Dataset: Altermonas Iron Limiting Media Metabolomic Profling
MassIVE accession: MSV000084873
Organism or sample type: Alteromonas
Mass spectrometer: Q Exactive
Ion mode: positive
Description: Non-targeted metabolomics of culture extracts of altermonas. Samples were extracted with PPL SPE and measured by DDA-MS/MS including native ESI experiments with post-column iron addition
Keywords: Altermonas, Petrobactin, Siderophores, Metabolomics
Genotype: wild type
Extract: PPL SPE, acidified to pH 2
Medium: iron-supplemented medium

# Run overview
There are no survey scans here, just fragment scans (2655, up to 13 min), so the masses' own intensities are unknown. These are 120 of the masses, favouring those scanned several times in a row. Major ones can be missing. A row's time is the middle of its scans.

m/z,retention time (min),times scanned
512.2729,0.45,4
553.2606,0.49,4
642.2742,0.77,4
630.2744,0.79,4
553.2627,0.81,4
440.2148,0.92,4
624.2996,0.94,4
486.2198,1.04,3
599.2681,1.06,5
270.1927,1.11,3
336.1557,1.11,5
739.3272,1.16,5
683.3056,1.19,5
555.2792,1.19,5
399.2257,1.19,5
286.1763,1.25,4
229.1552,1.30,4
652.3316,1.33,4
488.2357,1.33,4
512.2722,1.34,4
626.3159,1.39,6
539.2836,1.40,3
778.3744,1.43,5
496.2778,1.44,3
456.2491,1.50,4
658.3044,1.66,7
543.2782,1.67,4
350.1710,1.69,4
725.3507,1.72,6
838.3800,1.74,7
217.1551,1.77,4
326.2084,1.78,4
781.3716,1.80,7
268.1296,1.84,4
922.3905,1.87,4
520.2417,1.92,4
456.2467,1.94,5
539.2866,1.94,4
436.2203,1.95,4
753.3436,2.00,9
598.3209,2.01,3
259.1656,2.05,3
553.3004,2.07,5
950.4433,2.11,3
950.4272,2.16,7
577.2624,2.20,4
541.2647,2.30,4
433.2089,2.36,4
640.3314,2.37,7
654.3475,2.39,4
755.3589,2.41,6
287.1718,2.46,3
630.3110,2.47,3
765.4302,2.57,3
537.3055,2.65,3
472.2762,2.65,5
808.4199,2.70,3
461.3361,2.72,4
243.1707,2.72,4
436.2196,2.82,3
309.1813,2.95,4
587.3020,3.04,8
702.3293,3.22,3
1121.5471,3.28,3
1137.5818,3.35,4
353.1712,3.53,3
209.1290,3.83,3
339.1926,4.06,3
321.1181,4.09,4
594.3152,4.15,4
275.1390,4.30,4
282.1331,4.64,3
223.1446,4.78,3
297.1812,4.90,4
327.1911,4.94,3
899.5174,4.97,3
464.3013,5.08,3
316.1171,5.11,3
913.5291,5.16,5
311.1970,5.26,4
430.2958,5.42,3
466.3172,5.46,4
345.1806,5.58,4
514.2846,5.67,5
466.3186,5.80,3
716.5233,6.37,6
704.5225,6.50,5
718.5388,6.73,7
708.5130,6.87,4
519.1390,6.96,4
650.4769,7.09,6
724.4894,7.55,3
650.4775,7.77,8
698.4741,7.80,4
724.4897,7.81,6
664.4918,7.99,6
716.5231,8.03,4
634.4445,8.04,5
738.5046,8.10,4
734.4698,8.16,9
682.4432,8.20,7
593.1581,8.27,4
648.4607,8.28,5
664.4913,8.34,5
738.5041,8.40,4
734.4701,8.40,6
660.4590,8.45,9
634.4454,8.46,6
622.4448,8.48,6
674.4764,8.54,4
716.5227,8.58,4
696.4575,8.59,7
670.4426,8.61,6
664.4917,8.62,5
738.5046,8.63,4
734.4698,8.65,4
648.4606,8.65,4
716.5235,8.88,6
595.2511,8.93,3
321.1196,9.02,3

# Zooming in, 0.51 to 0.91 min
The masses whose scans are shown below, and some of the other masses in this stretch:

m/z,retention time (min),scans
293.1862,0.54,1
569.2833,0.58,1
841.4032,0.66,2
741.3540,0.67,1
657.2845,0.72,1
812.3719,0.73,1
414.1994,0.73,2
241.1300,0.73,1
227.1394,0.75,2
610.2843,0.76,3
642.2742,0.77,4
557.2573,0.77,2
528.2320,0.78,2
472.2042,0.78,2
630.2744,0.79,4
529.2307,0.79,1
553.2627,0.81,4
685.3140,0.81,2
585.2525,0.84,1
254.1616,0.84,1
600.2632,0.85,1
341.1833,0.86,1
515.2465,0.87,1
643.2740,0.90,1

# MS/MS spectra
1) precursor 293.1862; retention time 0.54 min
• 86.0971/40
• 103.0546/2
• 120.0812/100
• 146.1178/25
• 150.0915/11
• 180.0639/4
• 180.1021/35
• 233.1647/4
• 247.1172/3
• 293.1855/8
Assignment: Tentatively COC(=O)C(CC(C)C)NC(=O)C(N)Cc1ccccc1 or a related isomer (C16H24N2O3, [M+H]+). Confidence 0.52. Class: Carboxylic acids and derivatives.
Annotated peaks:
- 86.0971 C5H12N+
- 120.0812 C8H10N+
- 146.1178 C7H16NO2+
- 150.0915 C9H12NO+
- 180.1021 C10H14NO2+
- 293.1855 C16H25N2O3+ (precursor)
Chance of each structure for C16H24N2O3 [M+H]+:
- 0.28 COC(=O)C(CC(C)C)NC(=O)C(N)Cc1ccccc1
- 0.07 COC(=O)C(Cc1ccccc1)NC(=O)C(N)CC(C)C
- 0.03 CCC(C)C(NC(=O)C(N)Cc1ccccc1)C(=O)OC (in silico)
- 0.62 something else

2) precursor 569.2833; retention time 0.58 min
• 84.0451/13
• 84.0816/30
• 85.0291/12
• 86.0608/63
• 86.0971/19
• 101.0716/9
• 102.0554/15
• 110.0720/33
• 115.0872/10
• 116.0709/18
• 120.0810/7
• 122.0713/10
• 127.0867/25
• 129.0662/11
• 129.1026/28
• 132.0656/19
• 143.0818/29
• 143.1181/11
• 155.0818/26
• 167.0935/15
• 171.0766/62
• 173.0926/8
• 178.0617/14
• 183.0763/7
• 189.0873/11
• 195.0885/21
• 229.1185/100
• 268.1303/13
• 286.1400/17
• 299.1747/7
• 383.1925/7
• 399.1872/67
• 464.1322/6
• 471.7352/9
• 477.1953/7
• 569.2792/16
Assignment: Low-mass fragments fit 173.0926 C7H13N2O3+, 171.0766 C7H11N2O3+, 155.0818 C7H11N2O2+, 143.1181 C7H15N2O+, 143.0818 C6H11N2O2+, 132.0656 C5H10NO3+, 129.1026 C6H13N2O+, 129.0662 C5H9N2O2+, 127.0867 C6H11N2O+, 122.0713 C6H8N3+, 120.0810 C8H10N+, 116.0709 C5H10NO2+, 115.0872 C5H11N2O+, 102.0554 C4H8NO2+, 101.0716 C4H9N2O+, 86.0971 C5H12N+, 86.0608 C4H8NO+, 85.0291 C4H5O2+, 84.0816 C5H10N+, 84.0451 C4H6NO+.

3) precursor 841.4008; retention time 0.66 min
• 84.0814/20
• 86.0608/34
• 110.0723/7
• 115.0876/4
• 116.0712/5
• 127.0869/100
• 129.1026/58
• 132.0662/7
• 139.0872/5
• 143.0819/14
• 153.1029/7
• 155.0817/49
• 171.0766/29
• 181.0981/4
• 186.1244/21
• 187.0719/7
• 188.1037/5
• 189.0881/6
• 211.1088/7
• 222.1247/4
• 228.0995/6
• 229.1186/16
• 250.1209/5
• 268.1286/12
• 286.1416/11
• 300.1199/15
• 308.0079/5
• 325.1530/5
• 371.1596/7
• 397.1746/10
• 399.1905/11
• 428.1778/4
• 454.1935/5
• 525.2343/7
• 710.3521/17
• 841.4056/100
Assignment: Low-mass fragments fit 171.0766 C7H11N2O3+, 155.0817 C7H11N2O2+, 153.1029 C8H13N2O+, 143.0819 C6H11N2O2+, 132.0662 C5H10NO3+, 129.1026 C6H13N2O+, 127.0869 C6H11N2O+, 116.0712 C5H10NO2+, 86.0608 C4H8NO+, 84.0814 C5H10N+.

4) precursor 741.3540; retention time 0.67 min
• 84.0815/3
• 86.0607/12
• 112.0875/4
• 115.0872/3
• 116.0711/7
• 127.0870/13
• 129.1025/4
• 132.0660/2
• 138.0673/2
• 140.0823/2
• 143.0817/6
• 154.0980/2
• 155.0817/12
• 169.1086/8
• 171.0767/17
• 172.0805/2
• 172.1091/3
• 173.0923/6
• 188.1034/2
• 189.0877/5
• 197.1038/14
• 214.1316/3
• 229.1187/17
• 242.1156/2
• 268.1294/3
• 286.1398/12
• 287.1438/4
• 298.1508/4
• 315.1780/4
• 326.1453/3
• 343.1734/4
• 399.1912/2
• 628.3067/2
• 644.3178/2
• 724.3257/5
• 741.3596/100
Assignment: Tentative formulas, best first: C38H53N4O9S+ 0.08. Low-mass fragments fit 173.0923 C7H13N2O3+, 171.0767 C7H11N2O3+, 169.1086 C7H13N4O+, 155.0817 C7H11N2O2+, 154.0980 C7H12N3O+, 143.0817 C6H11N2O2+, 140.0823 C6H10N3O+, 132.0660 C5H10NO3+, 129.1025 C6H13N2O+, 127.0870 C6H11N2O+, 116.0711 C5H10NO2+, 115.0872 C5H11N2O+, 86.0607 C4H8NO+, 84.0815 C5H10N+.

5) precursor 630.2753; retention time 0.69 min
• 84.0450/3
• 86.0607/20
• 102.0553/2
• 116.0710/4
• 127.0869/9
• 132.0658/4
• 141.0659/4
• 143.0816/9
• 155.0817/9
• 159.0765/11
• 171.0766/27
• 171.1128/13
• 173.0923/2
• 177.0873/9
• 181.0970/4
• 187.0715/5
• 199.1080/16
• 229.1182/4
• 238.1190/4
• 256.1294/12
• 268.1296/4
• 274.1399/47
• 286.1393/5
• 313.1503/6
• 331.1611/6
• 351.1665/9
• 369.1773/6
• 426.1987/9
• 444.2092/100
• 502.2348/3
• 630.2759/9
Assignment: C25H40N7O12+; most likely C25H39N7O12 as [M+H]+. No structure assigned. Confidence 0.92. Class: Polypeptides.
Annotated peaks:
- 86.0607 C4H8NO+
- 116.0710 C5H10NO2+
- 127.0869 C6H11N2O+
- 132.0658 C5H10NO3+
- 143.0816 C6H11N2O2+
- 155.0817 C7H11N2O2+
- 159.0765 C6H11N2O3+
- 171.0766 C7H11N2O3+
- 171.1128 C8H15N2O2+
- 177.0873 C6H13N2O4+
- 187.0715 C7H11N2O4+
- 199.1080 C9H15N2O3+
- 238.1190 C11H16N3O3+
- 256.1294 C11H18N3O4+
- 274.1399 C11H20N3O5+
- 630.2759 C25H40N7O12+ (precursor)
Chance of each structure for C25H39N7O12 [M+H]+:
- 0.15 CC(O)C(NC(=O)C1CCCN1C(=O)CNC(=O)C1CC(O)CN1C(=O)C(CCC(=O)O)NC(=O)CN)C(=O)NCC(=O)O (in silico)
- 0.85 something else

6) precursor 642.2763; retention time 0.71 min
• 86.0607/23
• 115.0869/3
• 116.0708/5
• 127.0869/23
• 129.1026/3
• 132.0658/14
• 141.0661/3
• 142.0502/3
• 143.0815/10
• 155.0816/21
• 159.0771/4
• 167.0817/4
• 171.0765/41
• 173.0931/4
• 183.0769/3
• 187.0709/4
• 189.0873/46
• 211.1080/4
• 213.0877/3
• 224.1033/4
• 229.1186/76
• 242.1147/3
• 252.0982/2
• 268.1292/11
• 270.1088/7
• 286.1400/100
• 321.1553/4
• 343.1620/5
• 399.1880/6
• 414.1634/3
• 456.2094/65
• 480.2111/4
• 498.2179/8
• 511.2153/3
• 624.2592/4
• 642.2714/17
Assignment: C26H40N7O12+; most likely C26H39N7O12 as [M+H]+. No structure assigned. Confidence 0.96.
Annotated peaks:
- 86.0607 C4H8NO+
- 116.0708 C5H10NO2+
- 127.0869 C6H11N2O+
- 132.0658 C5H10NO3+
- 143.0815 C6H11N2O2+
- 155.0816 C7H11N2O2+
- 171.0765 C7H11N2O3+
- 189.0873 C7H13N2O4+
- 229.1186 C10H17N2O4+
- 268.1292 C12H18N3O4+
- 270.1088 C11H16N3O5+
- 286.1400 C12H20N3O5+
- 480.2111 C21H30N5O8+
- 642.2714 C26H40N7O12+ (precursor)

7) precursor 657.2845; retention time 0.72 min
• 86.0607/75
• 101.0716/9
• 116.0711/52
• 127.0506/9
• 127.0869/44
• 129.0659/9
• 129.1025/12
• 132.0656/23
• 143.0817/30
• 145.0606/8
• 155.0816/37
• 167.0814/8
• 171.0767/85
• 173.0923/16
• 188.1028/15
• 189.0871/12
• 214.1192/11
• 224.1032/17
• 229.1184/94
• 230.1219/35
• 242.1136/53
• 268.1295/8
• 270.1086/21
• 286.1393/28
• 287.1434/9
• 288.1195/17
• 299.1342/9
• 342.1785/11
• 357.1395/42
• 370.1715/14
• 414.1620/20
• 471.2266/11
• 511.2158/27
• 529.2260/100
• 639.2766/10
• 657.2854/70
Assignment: Low-mass fragments fit 173.0923 C7H13N2O3+, 171.0767 C7H11N2O3+, 155.0816 C7H11N2O2+, 145.0606 C5H9N2O3+, 143.0817 C6H11N2O2+, 132.0656 C5H10NO3+, 129.1025 C6H13N2O+, 129.0659 C5H9N2O2+, 127.0869 C6H11N2O+, 127.0506 C5H7N2O2+, 116.0711 C5H10NO2+, 101.0716 C4H9N2O+, 86.0607 C4H8NO+.

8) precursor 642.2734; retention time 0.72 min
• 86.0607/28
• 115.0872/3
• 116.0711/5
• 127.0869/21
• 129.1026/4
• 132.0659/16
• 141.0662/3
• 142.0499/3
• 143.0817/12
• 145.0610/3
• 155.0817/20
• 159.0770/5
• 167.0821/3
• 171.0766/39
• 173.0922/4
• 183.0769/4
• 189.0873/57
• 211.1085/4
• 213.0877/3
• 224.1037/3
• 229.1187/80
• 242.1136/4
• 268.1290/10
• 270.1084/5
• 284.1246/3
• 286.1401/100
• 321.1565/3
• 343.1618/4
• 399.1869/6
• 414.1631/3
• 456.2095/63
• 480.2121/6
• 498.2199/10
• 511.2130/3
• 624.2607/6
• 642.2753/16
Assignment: C26H40N7O12+; most likely C26H39N7O12 as [M+H]+. No structure assigned. Confidence 0.96.
Annotated peaks:
- 86.0607 C4H8NO+
- 116.0711 C5H10NO2+
- 127.0869 C6H11N2O+
- 132.0659 C5H10NO3+
- 143.0817 C6H11N2O2+
- 155.0817 C7H11N2O2+
- 159.0770 C6H11N2O3+
- 171.0766 C7H11N2O3+
- 189.0873 C7H13N2O4+
- 211.1085 C10H15N2O3+
- 229.1187 C10H17N2O4+
- 268.1290 C12H18N3O4+
- 270.1084 C11H16N3O5+
- 286.1401 C12H20N3O5+
- 498.2199 C21H32N5O9+
- 642.2753 C26H40N7O12+ (precursor)

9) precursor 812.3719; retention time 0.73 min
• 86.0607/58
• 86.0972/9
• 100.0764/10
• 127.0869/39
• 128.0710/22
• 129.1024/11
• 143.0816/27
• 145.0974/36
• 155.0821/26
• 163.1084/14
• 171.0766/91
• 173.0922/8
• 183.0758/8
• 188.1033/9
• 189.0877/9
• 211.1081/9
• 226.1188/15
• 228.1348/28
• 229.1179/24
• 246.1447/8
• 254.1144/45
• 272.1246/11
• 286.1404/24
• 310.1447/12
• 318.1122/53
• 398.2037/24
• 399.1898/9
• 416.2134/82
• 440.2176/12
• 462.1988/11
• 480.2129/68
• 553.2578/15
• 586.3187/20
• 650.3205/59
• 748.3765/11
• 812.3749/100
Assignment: Precursor loses C6H10O5 to 650.3205. Low-mass fragments fit 173.0922 C7H13N2O3+, 171.0766 C7H11N2O3+, 163.1084 C6H15N2O3+, 155.0821 C7H11N2O2+, 145.0974 C6H13N2O2+, 143.0816 C6H11N2O2+, 129.1024 C6H13N2O+, 128.0710 C6H10NO2+, 127.0869 C6H11N2O+, 100.0764 C5H10NO+, 86.0972 C5H12N+, 86.0607 C4H8NO+.

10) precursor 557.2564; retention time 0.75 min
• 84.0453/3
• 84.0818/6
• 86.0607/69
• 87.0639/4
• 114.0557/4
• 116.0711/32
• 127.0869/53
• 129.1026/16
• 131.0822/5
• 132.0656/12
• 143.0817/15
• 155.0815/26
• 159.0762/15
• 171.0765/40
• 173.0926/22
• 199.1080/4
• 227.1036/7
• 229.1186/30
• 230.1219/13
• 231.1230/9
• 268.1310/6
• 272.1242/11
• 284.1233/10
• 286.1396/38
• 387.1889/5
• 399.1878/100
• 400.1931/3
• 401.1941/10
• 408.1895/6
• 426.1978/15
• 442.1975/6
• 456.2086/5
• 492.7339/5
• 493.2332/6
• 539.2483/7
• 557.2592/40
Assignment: Tentative formulas, best first: C23H37N6O10+ 0.17. Low-mass fragments fit 173.0926 C7H13N2O3+, 171.0765 C7H11N2O3+, 159.0762 C6H11N2O3+, 143.0817 C6H11N2O2+, 132.0656 C5H10NO3+, 131.0822 C5H11N2O2+, 129.1026 C6H13N2O+, 127.0869 C6H11N2O+, 116.0711 C5H10NO2+, 86.0607 C4H8NO+.

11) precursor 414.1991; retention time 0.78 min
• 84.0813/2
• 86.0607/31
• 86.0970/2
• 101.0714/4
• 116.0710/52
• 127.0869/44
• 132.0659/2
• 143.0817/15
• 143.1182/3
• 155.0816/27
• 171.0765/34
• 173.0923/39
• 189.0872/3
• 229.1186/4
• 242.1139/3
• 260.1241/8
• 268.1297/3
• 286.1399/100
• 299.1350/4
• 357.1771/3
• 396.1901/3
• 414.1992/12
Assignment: C17H28N5O7+; most likely C17H27N5O7 as [M+H]+. No structure assigned. Confidence 0.97.
Annotated peaks:
- 86.0607 C4H8NO+
- 101.0714 C4H9N2O+
- 116.0710 C5H10NO2+
- 127.0869 C6H11N2O+
- 143.0817 C6H11N2O2+
- 155.0816 C7H11N2O2+
- 171.0765 C7H11N2O3+
- 173.0923 C7H13N2O3+
- 260.1241 C10H18N3O5+
- 286.1399 C12H20N3O5+
- 414.1992 C17H28N5O7+ (precursor)

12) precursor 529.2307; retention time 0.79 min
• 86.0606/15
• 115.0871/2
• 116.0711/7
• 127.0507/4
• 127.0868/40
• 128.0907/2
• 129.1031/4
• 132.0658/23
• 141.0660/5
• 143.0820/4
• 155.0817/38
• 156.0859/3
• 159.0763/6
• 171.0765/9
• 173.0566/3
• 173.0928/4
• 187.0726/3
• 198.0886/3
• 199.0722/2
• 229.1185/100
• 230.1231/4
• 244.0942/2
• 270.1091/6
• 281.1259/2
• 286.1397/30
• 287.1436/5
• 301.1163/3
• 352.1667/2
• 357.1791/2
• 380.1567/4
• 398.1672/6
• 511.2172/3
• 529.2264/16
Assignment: Tentative formulas, best first: C29H34N2NaO6+ 0.08. Low-mass fragments fit 171.0765 C7H11N2O3+, 159.0763 C6H11N2O3+, 155.0817 C7H11N2O2+, 141.0660 C6H9N2O2+, 132.0658 C5H10NO3+, 127.0868 C6H11N2O+, 116.0711 C5H10NO2+, 86.0606 C4H8NO+.

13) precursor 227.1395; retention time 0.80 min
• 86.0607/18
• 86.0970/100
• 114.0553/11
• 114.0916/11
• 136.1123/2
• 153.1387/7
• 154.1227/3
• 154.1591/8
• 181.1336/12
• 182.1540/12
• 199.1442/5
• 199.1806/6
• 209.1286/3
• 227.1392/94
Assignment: C11H19N2O3+; most likely C11H18N2O3 as [M+H]+. No structure assigned. Confidence 0.95. Class: Carboxylic acids and derivatives.
Annotated peaks:
- 86.0607 C4H8NO+
- 86.0970 C5H12N+
- 114.0553 C5H8NO2+
- 114.0916 C6H12NO+
- 153.1387 C9H17N2+
- 181.1336 C10H17N2O+
- 199.1442 C10H19N2O2+
- 227.1392 C11H19N2O3+ (precursor)
Chance of each structure for C11H18N2O3 [M+H]+:
- 0.27 CC(C)CC1NC(=O)C2C(O)CCN2C1=O
- 0.12 cyclo(L-Leu-L-4-Hyp), CC(C)CC1NC(=O)C2CC(O)CN2C1=O
- 0.09 cyclo(2-Hydroxy-Pro-Leu), CC(C)CC1NC(=O)C2(O)CCCN2C1=O
- 0.06 CCC(C)C1NC(=O)C2C(O)CCN2C1=O
- 0.06 CC(C)CC1N=C(O)C2CCC(O)N2C1=O
- 0.40 something else

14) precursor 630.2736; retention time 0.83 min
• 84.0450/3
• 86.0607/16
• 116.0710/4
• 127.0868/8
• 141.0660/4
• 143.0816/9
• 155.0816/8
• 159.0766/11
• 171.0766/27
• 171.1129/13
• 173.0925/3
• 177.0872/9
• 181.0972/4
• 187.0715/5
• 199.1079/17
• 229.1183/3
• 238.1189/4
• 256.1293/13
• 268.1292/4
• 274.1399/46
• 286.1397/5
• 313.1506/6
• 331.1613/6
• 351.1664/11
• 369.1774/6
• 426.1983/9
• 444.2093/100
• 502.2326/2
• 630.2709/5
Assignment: C25H40N7O12+; most likely C25H39N7O12 as [M+H]+. No structure assigned. Confidence 0.92. Class: Polypeptides.
Annotated peaks:
- 86.0607 C4H8NO+
- 127.0868 C6H11N2O+
- 141.0660 C6H9N2O2+
- 143.0816 C6H11N2O2+
- 155.0816 C7H11N2O2+
- 159.0766 C6H11N2O3+
- 171.0766 C7H11N2O3+
- 171.1129 C8H15N2O2+
- 177.0872 C6H13N2O4+
- 187.0715 C7H11N2O4+
- 199.1079 C9H15N2O3+
- 256.1293 C11H18N3O4+
- 268.1292 C12H18N3O4+
- 274.1399 C11H20N3O5+
- 286.1397 C12H20N3O5+
- 630.2709 C25H40N7O12+ (precursor)
Chance of each structure for C25H39N7O12 [M+H]+:
- 0.15 CC(O)C(NC(=O)C1CCCN1C(=O)CNC(=O)C1CC(O)CN1C(=O)C(CCC(=O)O)NC(=O)CN)C(=O)NCC(=O)O (in silico)
- 0.85 something else

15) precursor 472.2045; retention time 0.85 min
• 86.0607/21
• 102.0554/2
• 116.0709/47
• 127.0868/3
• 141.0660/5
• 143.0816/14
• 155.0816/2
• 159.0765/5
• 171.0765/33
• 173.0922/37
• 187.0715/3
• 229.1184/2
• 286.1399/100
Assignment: C19H30N5O9+; most likely C19H29N5O9 as [M+H]+. No structure assigned. Confidence 0.98. Class: Carboxylic acids and derivatives.
Annotated peaks:
- 86.0607 C4H8NO+
- 116.0709 C5H10NO2+
- 141.0660 C6H9N2O2+
- 143.0816 C6H11N2O2+
- 159.0765 C6H11N2O3+
- 171.0765 C7H11N2O3+
- 173.0922 C7H13N2O3+
- 286.1399 C12H20N3O5+
Chance of each structure for C19H29N5O9 [M+H]+:
- 0.16 NCC(=O)NC(CCC(=O)O)C(=O)N1CC(O)CC1C(=O)NCC(=O)N1CCCC1C(=O)O (in silico)
- 0.84 something else

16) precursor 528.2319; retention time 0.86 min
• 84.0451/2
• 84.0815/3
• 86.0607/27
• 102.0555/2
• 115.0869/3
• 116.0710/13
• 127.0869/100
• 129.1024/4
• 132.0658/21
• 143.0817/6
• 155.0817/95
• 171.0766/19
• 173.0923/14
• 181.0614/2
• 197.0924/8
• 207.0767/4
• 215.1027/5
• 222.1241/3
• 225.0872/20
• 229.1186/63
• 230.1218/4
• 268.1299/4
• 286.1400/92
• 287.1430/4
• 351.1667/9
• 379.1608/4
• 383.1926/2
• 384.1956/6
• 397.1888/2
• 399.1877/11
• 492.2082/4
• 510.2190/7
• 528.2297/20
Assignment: C22H34N5O10+; most likely C22H33N5O10 as [M+H]+. No structure assigned. Confidence 0.81.
Annotated peaks:
- 86.0607 C4H8NO+
- 116.0710 C5H10NO2+
- 127.0869 C6H11N2O+
- 129.1024 C6H13N2O+
- 132.0658 C5H10NO3+
- 143.0817 C6H11N2O2+
- 155.0817 C7H11N2O2+
- 171.0766 C7H11N2O3+
- 173.0923 C7H13N2O3+
- 197.0924 C9H13N2O3+
- 207.0767 C10H11N2O3+
- 215.1027 C9H15N2O4+
- 225.0872 C10H13N2O4+
- 229.1186 C10H17N2O4+
- 286.1400 C12H20N3O5+
- 399.1877 C17H27N4O7+
- 510.2190 C22H32N5O9+
- 528.2297 C22H34N5O10+ (precursor)
Chance of each structure for C22H33N5O10 [M+H]+:
- 0.11 NC(CCC(=O)O)C(=O)N1CC(O)CC1C(=O)NCC(=O)N1CCCC1C(=O)N1CC(O)CC1C(=O)O (in silico)
- 0.89 something else

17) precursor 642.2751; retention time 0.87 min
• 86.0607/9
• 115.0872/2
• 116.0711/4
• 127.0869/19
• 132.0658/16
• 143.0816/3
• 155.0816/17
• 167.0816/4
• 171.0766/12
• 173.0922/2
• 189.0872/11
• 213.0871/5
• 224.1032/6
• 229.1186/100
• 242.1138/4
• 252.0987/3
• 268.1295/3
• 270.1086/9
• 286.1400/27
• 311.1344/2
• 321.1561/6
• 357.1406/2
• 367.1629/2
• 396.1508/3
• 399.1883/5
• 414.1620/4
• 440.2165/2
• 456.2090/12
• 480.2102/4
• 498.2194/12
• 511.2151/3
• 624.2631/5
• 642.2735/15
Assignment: C26H40N7O12+; most likely C26H39N7O12 as [M+H]+. No structure assigned. Confidence 0.94.
Annotated peaks:
- 86.0607 C4H8NO+
- 127.0869 C6H11N2O+
- 132.0658 C5H10NO3+
- 155.0816 C7H11N2O2+
- 171.0766 C7H11N2O3+
- 189.0872 C7H13N2O4+
- 213.0871 C9H13N2O4+
- 224.1032 C10H14N3O3+
- 229.1186 C10H17N2O4+
- 242.1138 C10H16N3O4+
- 270.1086 C11H16N3O5+
- 286.1400 C12H20N3O5+
- 498.2194 C21H32N5O9+
- 624.2631 C26H38N7O11+
- 642.2735 C26H40N7O12+ (precursor)

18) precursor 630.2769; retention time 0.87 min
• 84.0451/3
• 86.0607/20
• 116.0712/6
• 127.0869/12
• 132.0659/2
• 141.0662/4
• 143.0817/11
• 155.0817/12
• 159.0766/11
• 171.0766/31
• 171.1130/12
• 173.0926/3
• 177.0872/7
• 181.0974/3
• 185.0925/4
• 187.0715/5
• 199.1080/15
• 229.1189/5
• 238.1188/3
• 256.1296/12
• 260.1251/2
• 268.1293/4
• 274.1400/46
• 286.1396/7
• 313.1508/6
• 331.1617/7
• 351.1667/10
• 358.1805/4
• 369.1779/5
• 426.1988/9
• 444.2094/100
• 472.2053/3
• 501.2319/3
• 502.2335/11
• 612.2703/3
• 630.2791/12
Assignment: C25H40N7O12+; most likely C25H39N7O12 as [M+H]+. No structure assigned. Confidence 0.91. Class: Polypeptides.
Annotated peaks:
- 86.0607 C4H8NO+
- 116.0712 C5H10NO2+
- 127.0869 C6H11N2O+
- 143.0817 C6H11N2O2+
- 155.0817 C7H11N2O2+
- 159.0766 C6H11N2O3+
- 171.0766 C7H11N2O3+
- 171.1130 C8H15N2O2+
- 177.0872 C6H13N2O4+
- 187.0715 C7H11N2O4+
- 199.1080 C9H15N2O3+
- 229.1189 C10H17N2O4+
- 256.1296 C11H18N3O4+
- 268.1293 C12H18N3O4+
- 274.1400 C11H20N3O5+
- 286.1396 C12H20N3O5+
- 630.2791 C25H40N7O12+ (precursor)
Chance of each structure for C25H39N7O12 [M+H]+:
- 0.15 CC(O)C(NC(=O)C1CCCN1C(=O)CNC(=O)C1CC(O)CN1C(=O)C(CCC(=O)O)NC(=O)CN)C(=O)NCC(=O)O (in silico)
- 0.85 something else

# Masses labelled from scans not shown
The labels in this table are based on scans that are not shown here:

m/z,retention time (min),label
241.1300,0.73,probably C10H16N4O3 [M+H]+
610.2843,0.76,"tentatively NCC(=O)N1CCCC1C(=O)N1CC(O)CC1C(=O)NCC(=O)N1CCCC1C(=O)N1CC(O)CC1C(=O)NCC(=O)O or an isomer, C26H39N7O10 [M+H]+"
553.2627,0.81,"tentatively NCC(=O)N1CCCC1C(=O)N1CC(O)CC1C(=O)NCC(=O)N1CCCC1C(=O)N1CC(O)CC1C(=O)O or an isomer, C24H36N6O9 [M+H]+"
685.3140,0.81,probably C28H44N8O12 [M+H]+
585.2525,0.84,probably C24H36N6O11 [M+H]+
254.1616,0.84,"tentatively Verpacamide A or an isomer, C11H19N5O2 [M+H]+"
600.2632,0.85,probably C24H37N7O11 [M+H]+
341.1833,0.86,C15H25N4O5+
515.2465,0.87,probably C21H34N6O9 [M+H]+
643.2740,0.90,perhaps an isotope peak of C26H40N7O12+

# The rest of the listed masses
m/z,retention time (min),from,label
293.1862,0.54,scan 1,"tentatively COC(=O)C(CC(C)C)NC(=O)C(N)Cc1ccccc1 or an isomer, C16H24N2O3 [M+H]+"
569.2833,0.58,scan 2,unassigned
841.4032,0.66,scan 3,unassigned
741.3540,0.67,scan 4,unassigned
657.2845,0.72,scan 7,unassigned
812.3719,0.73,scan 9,unassigned
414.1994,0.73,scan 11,probably C17H27N5O7 [M+H]+
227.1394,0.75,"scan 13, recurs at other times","probably C11H18N2O3 [M+H]+ (perhaps background, or a peak's tail)"
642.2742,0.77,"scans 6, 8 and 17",probably C26H39N7O12 [M+H]+
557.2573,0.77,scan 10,unassigned
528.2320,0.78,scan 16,probably C22H33N5O10 [M+H]+
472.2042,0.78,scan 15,probably C19H29N5O9 [M+H]+
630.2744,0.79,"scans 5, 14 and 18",probably C25H39N7O12 [M+H]+
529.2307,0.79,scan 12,unassigned